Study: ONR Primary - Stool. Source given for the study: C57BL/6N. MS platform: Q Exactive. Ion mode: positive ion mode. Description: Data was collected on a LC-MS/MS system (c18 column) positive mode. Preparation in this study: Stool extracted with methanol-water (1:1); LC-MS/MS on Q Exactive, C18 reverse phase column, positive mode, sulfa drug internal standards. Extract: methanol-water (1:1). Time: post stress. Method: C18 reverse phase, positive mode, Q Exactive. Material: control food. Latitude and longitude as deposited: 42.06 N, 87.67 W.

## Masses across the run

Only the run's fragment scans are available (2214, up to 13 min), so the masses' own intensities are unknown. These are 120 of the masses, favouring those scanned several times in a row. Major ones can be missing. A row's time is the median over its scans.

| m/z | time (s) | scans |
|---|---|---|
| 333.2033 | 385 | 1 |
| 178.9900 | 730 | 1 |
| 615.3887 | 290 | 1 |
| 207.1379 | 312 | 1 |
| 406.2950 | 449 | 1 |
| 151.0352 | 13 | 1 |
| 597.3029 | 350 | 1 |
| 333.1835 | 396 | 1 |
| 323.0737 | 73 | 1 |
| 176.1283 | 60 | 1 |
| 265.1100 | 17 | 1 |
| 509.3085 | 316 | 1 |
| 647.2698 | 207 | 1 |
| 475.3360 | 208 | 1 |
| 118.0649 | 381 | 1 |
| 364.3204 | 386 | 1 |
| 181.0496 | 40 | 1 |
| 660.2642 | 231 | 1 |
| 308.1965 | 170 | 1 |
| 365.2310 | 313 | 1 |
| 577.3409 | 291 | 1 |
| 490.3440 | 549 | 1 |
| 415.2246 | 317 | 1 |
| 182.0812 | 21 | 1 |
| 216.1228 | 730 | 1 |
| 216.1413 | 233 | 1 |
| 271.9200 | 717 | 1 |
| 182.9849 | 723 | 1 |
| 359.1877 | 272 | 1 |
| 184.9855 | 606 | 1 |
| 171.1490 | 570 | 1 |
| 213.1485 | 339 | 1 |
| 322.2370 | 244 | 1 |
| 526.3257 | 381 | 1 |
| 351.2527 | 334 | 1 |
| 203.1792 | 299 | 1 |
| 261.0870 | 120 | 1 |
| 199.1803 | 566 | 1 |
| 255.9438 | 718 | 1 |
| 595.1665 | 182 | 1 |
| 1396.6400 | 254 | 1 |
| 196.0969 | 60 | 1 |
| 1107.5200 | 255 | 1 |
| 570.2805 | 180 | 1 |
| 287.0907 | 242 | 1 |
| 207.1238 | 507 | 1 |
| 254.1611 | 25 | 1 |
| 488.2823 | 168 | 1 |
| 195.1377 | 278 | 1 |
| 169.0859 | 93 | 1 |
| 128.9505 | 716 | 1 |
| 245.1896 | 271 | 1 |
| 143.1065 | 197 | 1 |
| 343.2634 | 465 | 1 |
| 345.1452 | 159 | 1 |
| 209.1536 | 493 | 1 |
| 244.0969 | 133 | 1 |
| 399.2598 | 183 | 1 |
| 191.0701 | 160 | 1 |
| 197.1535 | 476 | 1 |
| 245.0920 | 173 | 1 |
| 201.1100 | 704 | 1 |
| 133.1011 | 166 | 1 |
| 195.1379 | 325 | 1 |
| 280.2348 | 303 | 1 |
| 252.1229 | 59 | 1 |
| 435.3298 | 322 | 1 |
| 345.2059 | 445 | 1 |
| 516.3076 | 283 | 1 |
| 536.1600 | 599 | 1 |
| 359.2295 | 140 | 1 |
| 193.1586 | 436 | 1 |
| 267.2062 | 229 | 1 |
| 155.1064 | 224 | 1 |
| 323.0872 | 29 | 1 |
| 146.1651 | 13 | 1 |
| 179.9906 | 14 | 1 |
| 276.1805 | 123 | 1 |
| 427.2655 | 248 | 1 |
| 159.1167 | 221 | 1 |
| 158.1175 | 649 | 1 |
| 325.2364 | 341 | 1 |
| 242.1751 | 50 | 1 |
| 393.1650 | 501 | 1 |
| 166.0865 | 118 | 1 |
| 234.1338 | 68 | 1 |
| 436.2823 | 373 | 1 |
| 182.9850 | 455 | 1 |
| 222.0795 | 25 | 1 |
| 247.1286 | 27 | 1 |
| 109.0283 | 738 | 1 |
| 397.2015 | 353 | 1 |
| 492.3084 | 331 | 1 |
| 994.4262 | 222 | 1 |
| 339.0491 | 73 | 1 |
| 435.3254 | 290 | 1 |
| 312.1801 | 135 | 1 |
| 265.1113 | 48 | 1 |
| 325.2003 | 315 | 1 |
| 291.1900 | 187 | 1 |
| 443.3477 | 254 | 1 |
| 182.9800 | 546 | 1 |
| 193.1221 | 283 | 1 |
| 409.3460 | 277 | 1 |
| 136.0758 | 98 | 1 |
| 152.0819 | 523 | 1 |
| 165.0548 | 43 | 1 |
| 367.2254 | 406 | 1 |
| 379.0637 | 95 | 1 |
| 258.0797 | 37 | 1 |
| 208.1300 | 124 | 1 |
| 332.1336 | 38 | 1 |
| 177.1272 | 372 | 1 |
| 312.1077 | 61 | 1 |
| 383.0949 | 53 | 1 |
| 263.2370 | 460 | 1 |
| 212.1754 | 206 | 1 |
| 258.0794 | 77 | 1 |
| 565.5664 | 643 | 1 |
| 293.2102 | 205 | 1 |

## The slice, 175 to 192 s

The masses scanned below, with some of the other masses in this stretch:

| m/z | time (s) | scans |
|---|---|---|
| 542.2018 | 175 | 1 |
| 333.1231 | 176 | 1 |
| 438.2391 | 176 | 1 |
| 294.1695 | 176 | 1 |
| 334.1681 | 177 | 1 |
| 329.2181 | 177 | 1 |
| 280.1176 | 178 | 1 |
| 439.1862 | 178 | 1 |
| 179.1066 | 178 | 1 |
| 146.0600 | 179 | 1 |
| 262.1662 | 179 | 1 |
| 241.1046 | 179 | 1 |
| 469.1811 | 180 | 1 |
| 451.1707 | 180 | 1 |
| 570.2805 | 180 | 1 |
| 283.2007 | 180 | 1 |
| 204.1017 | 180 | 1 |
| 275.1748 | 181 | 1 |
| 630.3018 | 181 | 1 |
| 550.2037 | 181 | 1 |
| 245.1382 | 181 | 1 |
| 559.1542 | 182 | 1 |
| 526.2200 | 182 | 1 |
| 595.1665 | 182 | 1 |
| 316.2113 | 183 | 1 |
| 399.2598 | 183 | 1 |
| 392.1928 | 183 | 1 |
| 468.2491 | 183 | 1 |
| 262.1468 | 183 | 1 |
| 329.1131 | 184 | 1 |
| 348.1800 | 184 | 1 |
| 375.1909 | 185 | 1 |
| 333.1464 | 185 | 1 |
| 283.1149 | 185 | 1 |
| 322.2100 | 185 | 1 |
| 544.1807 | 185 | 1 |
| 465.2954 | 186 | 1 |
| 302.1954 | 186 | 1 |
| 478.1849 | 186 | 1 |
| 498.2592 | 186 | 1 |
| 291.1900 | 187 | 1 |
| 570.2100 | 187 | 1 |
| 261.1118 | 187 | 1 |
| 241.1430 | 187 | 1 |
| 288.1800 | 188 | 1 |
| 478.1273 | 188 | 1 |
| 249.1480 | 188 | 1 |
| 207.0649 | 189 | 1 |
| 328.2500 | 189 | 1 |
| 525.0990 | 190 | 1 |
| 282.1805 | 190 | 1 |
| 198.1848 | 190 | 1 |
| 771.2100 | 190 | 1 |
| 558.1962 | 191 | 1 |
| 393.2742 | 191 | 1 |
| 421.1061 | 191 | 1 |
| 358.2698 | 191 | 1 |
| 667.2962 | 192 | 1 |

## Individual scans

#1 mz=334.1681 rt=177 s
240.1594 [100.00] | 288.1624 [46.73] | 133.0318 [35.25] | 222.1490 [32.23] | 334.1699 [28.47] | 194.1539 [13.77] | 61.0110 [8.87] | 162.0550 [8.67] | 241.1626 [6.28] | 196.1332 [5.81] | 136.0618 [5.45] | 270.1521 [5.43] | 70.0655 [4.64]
Likely formula C15H27NO5S ([M+H]+, ion C15H28NO5S+). Estimated probability 0.93.
Peaks:
- 61.0110 C2H5S+
- 70.0655 C4H8N+
- 133.0318 C5H9O2S+
- 162.0550 C9H8NO2+
- 194.1539 C12H20NO+
- 196.1332 C11H18NO2+
- 222.1490 C13H20NO2+
- 240.1594 C13H22NO3+ (loss of C2H6O2S)
- 270.1521 C14H24NO2S+ (loss of CH2O2 + H2O)
- 288.1624 C14H26NO3S+ (loss of CH2O2)
- 334.1699 C15H28NO5S+ (precursor)
Candidates for C15H27NO5S [M+H]+, with the chance of each:
- CSCCC(NC(=O)CCCCCCCCC(=O)O)C(=O)O (in silico) 0.20
- not listed 0.80

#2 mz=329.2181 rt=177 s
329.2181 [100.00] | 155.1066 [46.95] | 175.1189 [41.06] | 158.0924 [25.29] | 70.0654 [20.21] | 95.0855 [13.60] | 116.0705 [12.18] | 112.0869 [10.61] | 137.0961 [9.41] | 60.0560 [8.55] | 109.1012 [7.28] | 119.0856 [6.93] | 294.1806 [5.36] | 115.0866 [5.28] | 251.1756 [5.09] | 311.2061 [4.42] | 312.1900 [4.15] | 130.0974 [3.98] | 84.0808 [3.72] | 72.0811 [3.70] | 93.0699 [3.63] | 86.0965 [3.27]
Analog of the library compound (CCCC=CC(=O)NC(CCCNC(=N)N)C(=O)O); mass difference +58.0419, +C3H6O. That gives C15H28N4O4 ([M+H]+). The link is tentative.
Peaks:
- 70.0654 C4H8N+
- 72.0811 C4H10N+
- 84.0808 C5H10N+
- 86.0965 C5H12N+
- 112.0869 C5H10N3+
- 115.0866 C5H11N2O+
- 116.0705 C5H10NO2+
- 130.0974 C5H12N3O+
- 137.0961 C9H13O+
- 155.1066 C9H15O2+
- 158.0924 C6H12N3O2+
- 175.1189 C6H15N4O2+
- 251.1756 C14H23N2O2+ (loss of CH6N2O2)
- 329.2181 C15H29N4O4+ (precursor)

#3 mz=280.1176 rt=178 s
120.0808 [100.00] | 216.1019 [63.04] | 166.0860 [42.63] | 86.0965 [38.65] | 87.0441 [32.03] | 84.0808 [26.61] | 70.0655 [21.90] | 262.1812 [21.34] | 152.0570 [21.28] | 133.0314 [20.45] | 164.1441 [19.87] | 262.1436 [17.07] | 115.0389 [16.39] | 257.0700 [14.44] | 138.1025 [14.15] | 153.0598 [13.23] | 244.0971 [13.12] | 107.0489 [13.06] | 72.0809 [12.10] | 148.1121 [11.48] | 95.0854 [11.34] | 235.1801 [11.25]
[M+H]+ of C14H17NO5; a weak lead is 5-[[(1S)-1-carboxy-2-phenylethyl]amino]-5-oxopentanoic acid, O=C(O)CCCC(=O)NC(Cc1ccccc1)C(=O)O or something close to it. Estimated probability 0.51. Class: Carboxylic acids and derivatives.
Peaks:
- 70.0655 C4H8N+
- 72.0809 C4H10N+
- 84.0808 C5H10N+
- 86.0965 C5H12N+
- 87.0441 C4H7O2+
- 95.0854 C7H11+
- 107.0489 C7H7O+
- 115.0389 C5H7O3+
- 120.0808 C8H10N+
- 148.1121 C10H14N+
- 164.1441 C11H18N+
- 166.0860 C9H12NO2+
- 216.1019 C13H14NO2+ (loss of CH2O2 + H2O)
- 244.0971 C14H14NO3+ (loss of 2 H2O)
Candidates for C14H17NO5 [M+H]+, with the chance of each:
- 5-[[(1S)-1-carboxy-2-phenylethyl]amino]-5-oxopentanoic acid, O=C(O)CCCC(=O)NC(Cc1ccccc1)C(=O)O 0.40
- not listed 0.60

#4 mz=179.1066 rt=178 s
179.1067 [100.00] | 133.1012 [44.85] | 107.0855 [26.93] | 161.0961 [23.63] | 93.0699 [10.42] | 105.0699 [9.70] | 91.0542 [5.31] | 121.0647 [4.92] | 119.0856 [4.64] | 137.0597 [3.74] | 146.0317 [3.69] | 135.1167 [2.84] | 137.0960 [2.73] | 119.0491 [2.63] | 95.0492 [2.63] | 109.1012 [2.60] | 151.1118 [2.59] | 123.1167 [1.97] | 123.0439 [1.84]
Likely formula C11H14O2 ([M+H]+, ion C11H15O2+). Estimated probability 0.76.
Peaks:
- 91.0542 C7H7+ (loss of C4H8O2)
- 93.0699 C7H9+ (loss of C4H6O2)
- 95.0492 C6H7O+ (loss of C5H8O)
- 105.0699 C8H9+ (loss of C3H6O2)
- 107.0855 C8H11+ (loss of C3H4O2)
- 109.1012 C8H13+ (loss of C3H2O2)
- 119.0491 C8H7O+ (loss of C3H8O)
- 119.0856 C9H11+ (loss of C2H4O2)
- 121.0647 C8H9O+ (loss of C3H6O)
- 123.0439 C7H7O2+ (loss of C4H8)
- 123.1167 C9H15+ (loss of C2O2)
- 133.1012 C10H13+ (loss of CH2O2)
- 135.1167 C10H15+ (loss of CO2)
- 137.0597 C8H9O2+ (loss of C3H6)
- 137.0960 C9H13O+ (loss of C2H2O)
- 151.1118 C10H15O+ (loss of CO)
- 161.0961 C11H13O+ (loss of H2O)
- 179.1067 C11H15O2+ (precursor)
Candidates, with the chance of each:
- Loliolide, CC1(C)CC(O)CC2(C)OC(=O)C=C12 as [M+H-H2O]+ 0.19
- 4a,7-dimethyl-6,8a-dihydro-5H-chromen-2-one, CC1=CC2OC(=O)C=CC2(C)CC1 as [M+H]+ 0.04
- not listed 0.77

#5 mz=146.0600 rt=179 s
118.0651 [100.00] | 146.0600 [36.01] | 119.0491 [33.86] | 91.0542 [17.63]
The ion is C9H8NO+. Estimated probability 1.00. Class: Indoles and derivatives.
Peaks:
- 91.0542 C7H7+ (loss of C2HNO)
- 118.0651 C8H8N+ (loss of CO)
- 119.0491 C8H7O+ (loss of HCN)
- 146.0600 C9H8NO+ (precursor)

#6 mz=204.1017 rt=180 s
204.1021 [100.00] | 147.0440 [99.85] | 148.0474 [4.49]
The ion is C12H14NO2+. Estimated probability 0.99.
Peaks:
- 147.0440 C9H7O2+ (loss of C3H7N)
- 204.1021 C12H14NO2+ (precursor)

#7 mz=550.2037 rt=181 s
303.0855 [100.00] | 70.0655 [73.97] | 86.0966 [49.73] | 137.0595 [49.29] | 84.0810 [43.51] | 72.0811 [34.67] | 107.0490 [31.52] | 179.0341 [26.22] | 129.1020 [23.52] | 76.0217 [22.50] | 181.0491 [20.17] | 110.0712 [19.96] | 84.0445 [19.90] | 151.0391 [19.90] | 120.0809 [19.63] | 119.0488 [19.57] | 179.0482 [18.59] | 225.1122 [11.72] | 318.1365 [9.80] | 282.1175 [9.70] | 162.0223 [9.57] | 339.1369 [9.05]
Tentative composition C22H36N3O11S+. A better scan would help confirm this. Estimated probability 0.68.
Peaks:
- 70.0655 C4H8N+
- 72.0811 C4H10N+
- 76.0217 C2H6NS+
- 84.0445 C4H6NO+
- 84.0810 C5H10N+
- 86.0966 C5H12N+
- 107.0490 C7H7O+
- 110.0712 C5H8N3+
- 119.0488 C8H7O+
- 120.0809 C8H10N+
- 129.1020 C6H13N2O+
- 137.0595 C8H9O2+
- 151.0391 C8H7O3+
- 162.0223 C5H8NO3S+
- 179.0341 C9H7O4+
- 181.0491 C9H9O4+
- 225.1122 C12H17O4+
- 282.1175 C10H20NO8+
- 303.0855 C8H19N2O8S+
- 318.1365 C14H24NO5S+
- 339.1369 C16H23N2O4S+

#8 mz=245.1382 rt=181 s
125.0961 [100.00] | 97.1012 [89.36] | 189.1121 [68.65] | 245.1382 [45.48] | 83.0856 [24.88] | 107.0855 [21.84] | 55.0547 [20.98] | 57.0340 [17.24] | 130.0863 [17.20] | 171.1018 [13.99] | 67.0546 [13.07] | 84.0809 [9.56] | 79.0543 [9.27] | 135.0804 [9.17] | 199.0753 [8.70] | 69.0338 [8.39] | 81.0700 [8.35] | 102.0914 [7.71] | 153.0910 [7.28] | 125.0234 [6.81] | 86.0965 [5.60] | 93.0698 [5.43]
The ion is C12H21O5+. Estimated probability 1.00.
Peaks:
- 55.0547 C4H7+
- 57.0340 C3H5O+
- 67.0546 C5H7+
- 69.0338 C4H5O+
- 79.0543 C6H7+
- 81.0700 C6H9+
- 83.0856 C6H11+
- 93.0698 C7H9+
- 97.1012 C7H13+
- 107.0855 C8H11+
- 125.0234 C6H5O3+
- 125.0961 C8H13O+
- 135.0804 C9H11O+
- 153.0910 C9H13O2+ (loss of C3H8O3)
- 171.1018 C9H15O3+ (loss of C3H6O2)
- 189.1121 C9H17O4+ (loss of C3H4O)
- 245.1382 C12H21O5+ (precursor)

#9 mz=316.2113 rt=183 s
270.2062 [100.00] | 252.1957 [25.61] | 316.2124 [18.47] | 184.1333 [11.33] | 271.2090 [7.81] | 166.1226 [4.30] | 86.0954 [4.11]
Likely formula C16H29NO5 ([M+H]+, ion C16H30NO5+). Estimated probability 0.92.
Peaks:
- 166.1226 C10H16NO+
- 184.1333 C10H18NO2+
- 252.1957 C15H26NO2+ (loss of CH2O2 + H2O)
- 270.2062 C15H28NO3+ (loss of CH2O2)
- 316.2124 C16H30NO5+ (precursor)

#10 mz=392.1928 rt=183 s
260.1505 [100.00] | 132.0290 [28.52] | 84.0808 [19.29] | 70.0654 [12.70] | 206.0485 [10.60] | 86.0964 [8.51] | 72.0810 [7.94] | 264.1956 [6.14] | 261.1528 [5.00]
Ranked ion formulas (unconfirmed): C18H34NO4S2+, score 0.08. Losses from the precursor: C5H8O4 to 260.1505. By mass alone: 86.0964 C5H12N+, 84.0808 C5H10N+, 72.0810 C4H10N+, 70.0654 C4H8N+. Often a marker: 84.0808 (lysine or pipecolate immonium); isomers are possible.

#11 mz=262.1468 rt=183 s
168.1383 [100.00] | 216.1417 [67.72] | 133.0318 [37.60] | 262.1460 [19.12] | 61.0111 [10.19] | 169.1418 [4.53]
Likely formula C12H23NO3S ([M+H]+, ion C12H24NO3S+). Estimated probability 0.99. Class: Carboxylic acids and derivatives.
Peaks:
- 61.0111 C2H5S+
- 133.0318 C5H9O2S+
- 168.1383 C10H18NO+ (loss of C2H6O2S)
- 216.1417 C11H22NOS+ (loss of CH2O2)
- 262.1460 C12H24NO3S+ (precursor)
Candidates for C12H23NO3S [M+H]+, with the chance of each:
- CCCCCC(=O)CNC(CCSC)C(=O)O (in silico) 0.21
- not listed 0.79

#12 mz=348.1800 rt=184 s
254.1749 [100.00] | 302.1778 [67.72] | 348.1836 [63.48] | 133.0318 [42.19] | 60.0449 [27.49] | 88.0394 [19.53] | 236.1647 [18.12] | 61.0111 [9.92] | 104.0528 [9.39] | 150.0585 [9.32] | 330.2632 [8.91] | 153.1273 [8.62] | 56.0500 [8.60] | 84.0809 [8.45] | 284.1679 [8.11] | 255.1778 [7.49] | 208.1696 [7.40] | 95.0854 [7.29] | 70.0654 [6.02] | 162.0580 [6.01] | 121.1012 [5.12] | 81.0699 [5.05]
By mass alone: 153.1273 C10H17O+, 121.1012 C9H13+, 95.0854 C7H11+, 88.0394 C3H6NO2+, 84.0809 C5H10N+, 81.0699 C6H9+, 70.0654 C4H8N+, 60.0449 C2H6NO+, 56.0500 C3H6N+.

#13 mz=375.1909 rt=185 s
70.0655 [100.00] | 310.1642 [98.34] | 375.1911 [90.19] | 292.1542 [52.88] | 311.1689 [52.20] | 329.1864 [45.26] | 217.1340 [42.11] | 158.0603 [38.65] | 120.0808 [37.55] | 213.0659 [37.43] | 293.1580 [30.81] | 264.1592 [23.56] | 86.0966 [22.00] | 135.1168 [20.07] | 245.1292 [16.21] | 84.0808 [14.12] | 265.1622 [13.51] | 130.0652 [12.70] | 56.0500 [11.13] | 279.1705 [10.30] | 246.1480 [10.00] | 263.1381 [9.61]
Tentative composition C20H27N2O5+. Estimated probability 0.69.
Peaks:
- 56.0500 C3H6N+
- 70.0655 C4H8N+
- 84.0808 C5H10N+
- 86.0966 C5H12N+
- 120.0808 C8H10N+
- 130.0652 C9H8N+
- 135.1168 C10H15+
- 158.0603 C10H8NO+
- 213.0659 C12H9N2O2+
- 217.1340 C13H17N2O+
- 245.1292 C14H17N2O2+
- 246.1480 C15H20NO2+
- 263.1381 C14H19N2O3+
- 264.1592 C15H22NO3+
- 279.1705 C15H23N2O3+ (loss of C5H4O2)
- 292.1542 C16H22NO4+ (loss of C4H5NO)
- 310.1642 C16H24NO5+ (loss of C4H3N)
- 329.1864 C19H25N2O3+ (loss of CH2O2)
- 375.1911 C20H27N2O5+ (precursor)

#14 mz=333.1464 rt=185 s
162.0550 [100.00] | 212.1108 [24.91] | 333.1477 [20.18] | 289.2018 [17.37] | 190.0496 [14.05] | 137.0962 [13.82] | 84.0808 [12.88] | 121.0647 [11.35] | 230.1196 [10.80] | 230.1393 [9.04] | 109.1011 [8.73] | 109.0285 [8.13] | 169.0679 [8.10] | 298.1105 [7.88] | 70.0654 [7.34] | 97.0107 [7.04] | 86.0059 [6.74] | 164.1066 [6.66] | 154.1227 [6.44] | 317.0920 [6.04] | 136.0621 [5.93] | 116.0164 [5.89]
By mass alone: 154.1227 C9H16NO+, 137.0962 C9H13O+, 121.0647 C8H9O+, 109.1011 C8H13+, 109.0285 C6H5O2+, 84.0808 C5H10N+, 70.0654 C4H8N+.

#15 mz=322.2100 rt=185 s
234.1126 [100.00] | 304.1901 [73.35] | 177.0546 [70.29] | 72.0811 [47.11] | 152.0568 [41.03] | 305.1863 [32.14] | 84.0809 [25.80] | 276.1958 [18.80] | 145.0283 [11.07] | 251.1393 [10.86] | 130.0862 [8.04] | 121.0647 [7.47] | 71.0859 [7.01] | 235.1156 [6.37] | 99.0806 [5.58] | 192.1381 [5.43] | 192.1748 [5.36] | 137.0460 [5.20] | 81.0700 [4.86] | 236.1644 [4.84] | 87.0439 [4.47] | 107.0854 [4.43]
By mass alone: 130.0862 C6H12NO2+, 121.0647 C8H9O+, 99.0806 C6H11O+, 84.0809 C5H10N+, 72.0811 C4H10N+, 71.0859 C5H11+. Often a marker: 84.0809 (lysine or pipecolate immonium); isomers are possible.

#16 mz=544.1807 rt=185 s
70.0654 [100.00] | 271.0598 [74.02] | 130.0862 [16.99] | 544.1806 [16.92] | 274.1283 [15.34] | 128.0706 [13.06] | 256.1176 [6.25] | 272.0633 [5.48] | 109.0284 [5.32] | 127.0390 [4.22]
The ion is C27H30NO11+. Estimated probability 0.97.
Peaks:
- 70.0654 C4H8N+
- 109.0284 C6H5O2+
- 127.0390 C6H7O3+
- 128.0706 C6H10NO2+
- 130.0862 C6H12NO2+
- 256.1176 C12H18NO5+
- 271.0598 C15H11O5+
- 274.1283 C12H20NO6+
- 544.1806 C27H30NO11+ (precursor)

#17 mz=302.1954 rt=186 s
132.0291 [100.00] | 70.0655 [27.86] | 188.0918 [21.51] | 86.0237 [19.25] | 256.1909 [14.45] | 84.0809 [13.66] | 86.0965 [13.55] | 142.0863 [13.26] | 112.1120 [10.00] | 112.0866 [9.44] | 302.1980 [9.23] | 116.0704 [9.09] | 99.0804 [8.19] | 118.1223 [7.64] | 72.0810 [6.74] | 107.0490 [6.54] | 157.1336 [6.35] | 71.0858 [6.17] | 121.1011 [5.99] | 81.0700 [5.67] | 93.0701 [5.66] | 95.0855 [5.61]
Likely formula C15H27NO5 ([M+H]+, ion C15H28NO5+). Estimated probability 0.93.
Peaks:
- 70.0655 C4H8N+
- 71.0858 C5H11+
- 72.0810 C4H10N+
- 81.0700 C6H9+
- 84.0809 C5H10N+
- 86.0237 C3H4NO2+
- 86.0965 C5H12N+
- 93.0701 C7H9+
- 95.0855 C7H11+
- 99.0804 C6H11O+
- 107.0490 C7H7O+
- 112.1120 C7H14N+
- 116.0704 C5H10NO2+
- 118.1223 C6H16NO+
- 121.1011 C9H13+
- 132.0291 C4H6NO4+
- 142.0863 C7H12NO2+
- 188.0918 C8H14NO4+
- 256.1909 C14H26NO3+ (loss of CH2O2)
- 302.1980 C15H28NO5+ (precursor)

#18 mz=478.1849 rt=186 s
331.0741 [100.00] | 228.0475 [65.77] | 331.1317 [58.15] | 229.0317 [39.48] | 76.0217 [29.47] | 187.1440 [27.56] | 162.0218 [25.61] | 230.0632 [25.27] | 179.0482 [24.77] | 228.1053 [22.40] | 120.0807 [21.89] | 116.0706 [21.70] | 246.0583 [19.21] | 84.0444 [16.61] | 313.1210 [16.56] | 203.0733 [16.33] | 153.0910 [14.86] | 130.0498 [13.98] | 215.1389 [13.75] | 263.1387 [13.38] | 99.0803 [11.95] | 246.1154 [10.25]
Likely formula C19H31N3O9S ([M+H]+, ion C19H32N3O9S+). Estimated probability 0.92. Class: Carboxylic acids and derivatives.
Peaks:
- 76.0217 C2H6NS+
- 84.0444 C4H6NO+
- 99.0803 C6H11O+
- 116.0706 C5H10NO2+
- 120.0807 C8H10N+
- 130.0498 C5H8NO3+
- 153.0910 C9H13O2+
- 162.0218 C5H8NO3S+
- 187.1440 C9H19N2O2+
- 203.0733 C9H15O3S+
- 215.1389 C10H19N2O3+
- 228.0475 C13H10NOS+
- 228.1053 C11H18NO2S+
- 229.0317 C13H9O2S+
- 230.0632 C13H12NOS+
- 246.0583 C13H12NO2S+
- 246.1154 C11H20NO3S+
- 263.1387 C14H19N2O3+
- 313.1210 C14H21N2O4S+
- 331.0741 C16H15N2O4S+
- 331.1317 C14H23N2O5S+
Candidates for C19H31N3O9S [M+H]+, with the chance of each:
- CCCCCC(=O)CC(SCC(NC(=O)CCC(N)C(=O)O)C(=O)NCC(=O)O)C(=O)O (in silico) 0.06
- CCCCCC(=O)C(CC(=O)O)SCC(NC(=O)CCC(N)C(=O)O)C(=O)NCC(=O)O (in silico) 0.04
- not listed 0.90

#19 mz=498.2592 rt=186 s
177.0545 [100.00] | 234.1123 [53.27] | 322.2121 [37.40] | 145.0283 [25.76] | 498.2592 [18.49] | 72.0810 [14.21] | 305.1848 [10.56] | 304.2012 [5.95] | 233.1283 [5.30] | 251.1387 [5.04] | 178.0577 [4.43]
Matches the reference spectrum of Di-feruloyl-spermidine. Formula C27H35N3O6, ion [M+H]+, structure COc1cc(C=CC(=O)NCCCCNCCCNC(=O)C=Cc2ccc(O)c(OC)c2)ccc1O.
Peaks:
- 145.0283 C9H5O2+
- 177.0545 C10H9O3+ feruloyl acylium
- 234.1123 C13H16NO3+ (*CCCNC(=O)C=Cc1ccc(O)c(OC)c1)
- 305.1848 C17H25N2O3+
- 322.2121 C17H28N3O3+
- 498.2592 C27H36N3O6+ (precursor)

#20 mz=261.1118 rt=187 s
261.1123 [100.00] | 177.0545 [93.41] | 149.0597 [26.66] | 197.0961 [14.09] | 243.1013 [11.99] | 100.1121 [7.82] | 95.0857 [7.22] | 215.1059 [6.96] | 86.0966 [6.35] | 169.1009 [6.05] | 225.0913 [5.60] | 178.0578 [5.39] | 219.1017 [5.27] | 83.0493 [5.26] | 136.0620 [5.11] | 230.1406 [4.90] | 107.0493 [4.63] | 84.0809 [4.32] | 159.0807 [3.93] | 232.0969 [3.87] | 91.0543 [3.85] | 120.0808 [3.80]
The ion is C15H17O4+. Estimated probability 1.00.
Peaks:
- 83.0493 C5H7O+
- 91.0543 C7H7+
- 95.0857 C7H11+
- 107.0493 C7H7O+
- 149.0597 C9H9O2+
- 159.0807 C11H11O+
- 169.1009 C13H13+ (loss of C2H4O4)
- 177.0545 C10H9O3+ (loss of C5H8O)
- 197.0961 C14H13O+ (loss of CH2O2 + H2O)
- 215.1059 C14H15O2+ (loss of CH2O2)
- 219.1017 C13H15O3+ (loss of C2H2O)
- 225.0913 C15H13O2+ (loss of 2 H2O)
- 243.1013 C15H15O3+ (loss of H2O)
- 261.1123 C15H17O4+ (precursor)

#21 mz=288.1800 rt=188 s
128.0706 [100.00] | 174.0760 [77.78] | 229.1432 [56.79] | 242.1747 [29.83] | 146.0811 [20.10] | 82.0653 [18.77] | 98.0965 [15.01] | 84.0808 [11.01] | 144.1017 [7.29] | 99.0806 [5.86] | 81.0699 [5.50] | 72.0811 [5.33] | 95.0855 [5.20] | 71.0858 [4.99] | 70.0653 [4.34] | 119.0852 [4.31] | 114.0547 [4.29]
Likely formula C14H25NO5 ([M+H]+, ion C14H26NO5+). Estimated probability 0.95.
Peaks:
- 70.0653 C4H8N+
- 71.0858 C5H11+
- 72.0811 C4H10N+
- 81.0699 C6H9+
- 82.0653 C5H8N+
- 84.0808 C5H10N+
- 95.0855 C7H11+
- 98.0965 C6H12N+
- 99.0806 C6H11O+
- 114.0547 C5H8NO2+
- 119.0852 C9H11+
- 128.0706 C6H10NO2+
- 144.1017 C7H14NO2+
- 146.0811 C6H12NO3+
- 174.0760 C7H12NO4+
- 229.1432 C12H21O4+ (loss of C2H5NO)
- 242.1747 C13H24NO3+ (loss of CH2O2)

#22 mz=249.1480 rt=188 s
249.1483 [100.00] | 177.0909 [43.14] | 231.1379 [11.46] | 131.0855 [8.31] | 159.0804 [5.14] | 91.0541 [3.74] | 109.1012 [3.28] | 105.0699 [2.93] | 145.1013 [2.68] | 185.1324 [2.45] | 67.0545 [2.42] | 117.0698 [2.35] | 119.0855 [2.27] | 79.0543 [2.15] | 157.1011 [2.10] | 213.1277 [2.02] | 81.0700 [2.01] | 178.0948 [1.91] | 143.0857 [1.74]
Likely formula C15H20O3 ([M+H]+, ion C15H21O3+). Estimated probability 0.86.
Peaks:
- 67.0545 C5H7+
- 79.0543 C6H7+
- 81.0700 C6H9+
- 91.0541 C7H7+
- 105.0699 C8H9+
- 109.1012 C8H13+
- 117.0698 C9H9+
- 119.0855 C9H11+
- 131.0855 C10H11+
- 143.0857 C11H11+
- 145.1013 C11H13+
- 157.1011 C12H13+ (loss of C3H8O3)
- 159.0804 C11H11O+ (loss of C4H10O2)
- 177.0909 C11H13O2+ (loss of C4H8O)
- 185.1324 C14H17+ (loss of CH2O2 + H2O)
- 213.1277 C15H17O+ (loss of 2 H2O)
- 231.1379 C15H19O2+ (loss of H2O)
- 249.1483 C15H21O3+ (precursor)

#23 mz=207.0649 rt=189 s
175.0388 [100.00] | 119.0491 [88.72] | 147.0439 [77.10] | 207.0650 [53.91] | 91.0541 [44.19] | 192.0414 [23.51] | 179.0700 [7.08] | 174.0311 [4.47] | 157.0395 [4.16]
The ion is C11H11O4+. Estimated probability 1.00. Class: Cinnamic acids and derivatives.
Peaks:
- 91.0541 C7H7+
- 119.0491 C8H7O+ (loss of C3H4O3)
- 147.0439 C9H7O2+ (loss of C2H4O2)
- 175.0388 C10H7O3+ (loss of CH4O)
- 179.0700 C10H11O3+ (loss of CO)
- 192.0414 C10H8O4+•
- 207.0650 C11H11O4+ (precursor)

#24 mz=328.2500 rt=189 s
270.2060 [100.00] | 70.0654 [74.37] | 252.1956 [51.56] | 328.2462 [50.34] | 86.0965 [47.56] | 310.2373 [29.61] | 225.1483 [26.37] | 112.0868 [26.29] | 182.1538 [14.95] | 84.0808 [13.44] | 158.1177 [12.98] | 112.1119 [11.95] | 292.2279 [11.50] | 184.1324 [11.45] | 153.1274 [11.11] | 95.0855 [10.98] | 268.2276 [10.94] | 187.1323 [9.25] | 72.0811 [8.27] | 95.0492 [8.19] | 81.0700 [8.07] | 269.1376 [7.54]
Likely formula C18H33NO4 ([M+H]+, ion C18H34NO4+). Estimated probability 0.72.
Peaks:
- 70.0654 C4H8N+
- 72.0811 C4H10N+
- 81.0700 C6H9+
- 84.0808 C5H10N+
- 86.0965 C5H12N+
- 95.0492 C6H7O+
- 95.0855 C7H11+
- 112.1119 C7H14N+
- 153.1274 C10H17O+
- 158.1177 C8H16NO2+
- 182.1538 C11H20NO+
- 184.1324 C10H18NO2+
- 187.1323 C10H19O3+
- 225.1483 C13H21O3+
- 252.1956 C15H26NO2+ (loss of C3H8O2)
- 268.2276 C16H30NO2+ (loss of C2H4O2)
- 270.2060 C15H28NO3+ (loss of C3H6O)
- 292.2279 C18H30NO2+ (loss of 2 H2O)
- 310.2373 C18H32NO3+ (loss of H2O)
- 328.2462 C18H34NO4+ (precursor)

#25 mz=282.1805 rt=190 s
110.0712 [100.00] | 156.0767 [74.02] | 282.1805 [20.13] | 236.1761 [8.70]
C14H23N3O3, [M+H]+, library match (level 2). SMILES CCCCCCCC(=O)NC(Cc1c[nH]cn1)C(=O)O Could also be His-C8:0 (CCCCCCCC(=O)NC(Cc1ncc[nH]1)C(=O)O).
Peaks:
- 110.0712 C5H8N3+
- 156.0767 C6H10N3O2+
- 236.1761 C13H22N3O+ (loss of CH2O2)
- 282.1805 C14H24N3O3+ (precursor)

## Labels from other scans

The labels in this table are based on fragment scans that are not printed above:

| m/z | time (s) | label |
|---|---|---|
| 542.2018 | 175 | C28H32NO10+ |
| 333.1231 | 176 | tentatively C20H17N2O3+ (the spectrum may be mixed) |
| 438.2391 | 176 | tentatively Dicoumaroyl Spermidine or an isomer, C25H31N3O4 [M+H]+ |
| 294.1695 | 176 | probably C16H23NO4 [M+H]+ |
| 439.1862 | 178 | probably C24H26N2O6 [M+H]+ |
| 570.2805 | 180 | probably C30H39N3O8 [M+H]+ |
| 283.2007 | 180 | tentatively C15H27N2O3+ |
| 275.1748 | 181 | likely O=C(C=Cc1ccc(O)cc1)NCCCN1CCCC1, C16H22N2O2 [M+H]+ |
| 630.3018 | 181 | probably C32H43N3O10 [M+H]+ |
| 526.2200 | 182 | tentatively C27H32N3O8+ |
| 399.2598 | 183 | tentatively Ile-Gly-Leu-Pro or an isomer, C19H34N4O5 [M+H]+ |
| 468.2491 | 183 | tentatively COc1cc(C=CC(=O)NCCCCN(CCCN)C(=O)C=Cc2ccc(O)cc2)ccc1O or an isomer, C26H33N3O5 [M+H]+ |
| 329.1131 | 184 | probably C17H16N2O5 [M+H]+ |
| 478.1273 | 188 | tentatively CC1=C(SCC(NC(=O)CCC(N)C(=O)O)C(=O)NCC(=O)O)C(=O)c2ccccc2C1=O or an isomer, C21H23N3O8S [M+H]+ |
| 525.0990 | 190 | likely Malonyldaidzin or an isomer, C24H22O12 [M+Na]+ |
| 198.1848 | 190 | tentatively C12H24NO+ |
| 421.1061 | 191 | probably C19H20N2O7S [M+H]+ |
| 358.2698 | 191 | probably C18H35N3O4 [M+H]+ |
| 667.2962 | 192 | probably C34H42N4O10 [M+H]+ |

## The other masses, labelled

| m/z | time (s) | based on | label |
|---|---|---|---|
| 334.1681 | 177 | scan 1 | probably C15H27NO5S [M+H]+ |
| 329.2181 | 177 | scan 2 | probably C15H28N4O4 [M+H]+ |
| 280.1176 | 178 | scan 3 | tentatively 5-[[(1S)-1-carboxy-2-phenylethyl]amino]-5-oxopentanoic acid or an isomer, C14H17NO5 [M+H]+ |
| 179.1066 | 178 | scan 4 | probably C11H14O2 [M+H]+ |
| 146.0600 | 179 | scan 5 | C9H8NO+ |
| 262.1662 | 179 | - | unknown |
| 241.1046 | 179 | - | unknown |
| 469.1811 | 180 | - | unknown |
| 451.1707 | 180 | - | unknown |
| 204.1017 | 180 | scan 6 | C12H14NO2+ |
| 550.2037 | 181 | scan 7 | tentatively C22H36N3O11S+ |
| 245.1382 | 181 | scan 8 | C12H21O5+ |
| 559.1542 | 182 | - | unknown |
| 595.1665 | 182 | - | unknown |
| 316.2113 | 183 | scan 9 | probably C16H29NO5 [M+H]+ |
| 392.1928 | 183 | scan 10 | unknown |
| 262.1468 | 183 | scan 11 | probably C12H23NO3S [M+H]+ |
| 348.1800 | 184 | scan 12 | unknown |
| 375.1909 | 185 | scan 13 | tentatively C20H27N2O5+ |
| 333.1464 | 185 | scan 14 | unknown |
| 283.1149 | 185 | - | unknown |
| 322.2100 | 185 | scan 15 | unknown |
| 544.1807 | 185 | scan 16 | C27H30NO11+ |
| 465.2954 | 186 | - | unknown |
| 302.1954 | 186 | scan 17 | probably C15H27NO5 [M+H]+ |
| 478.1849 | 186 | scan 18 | probably C19H31N3O9S [M+H]+ |
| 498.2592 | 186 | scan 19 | putatively Di-feruloyl-spermidine, C27H35N3O6 [M+H]+ |
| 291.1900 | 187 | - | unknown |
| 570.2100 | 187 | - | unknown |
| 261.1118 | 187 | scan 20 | C15H17O4+ |
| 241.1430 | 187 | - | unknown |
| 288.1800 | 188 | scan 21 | probably C14H25NO5 [M+H]+ |
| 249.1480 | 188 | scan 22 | probably C15H20O3 [M+H]+ |
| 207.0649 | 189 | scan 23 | C11H11O4+ |
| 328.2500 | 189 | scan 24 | probably C18H33NO4 [M+H]+ |
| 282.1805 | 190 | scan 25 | putatively CCCCCCCC(=O)NC(Cc1c[nH]cn1)C(=O)O or an isomer, C14H23N3O3 [M+H]+ |
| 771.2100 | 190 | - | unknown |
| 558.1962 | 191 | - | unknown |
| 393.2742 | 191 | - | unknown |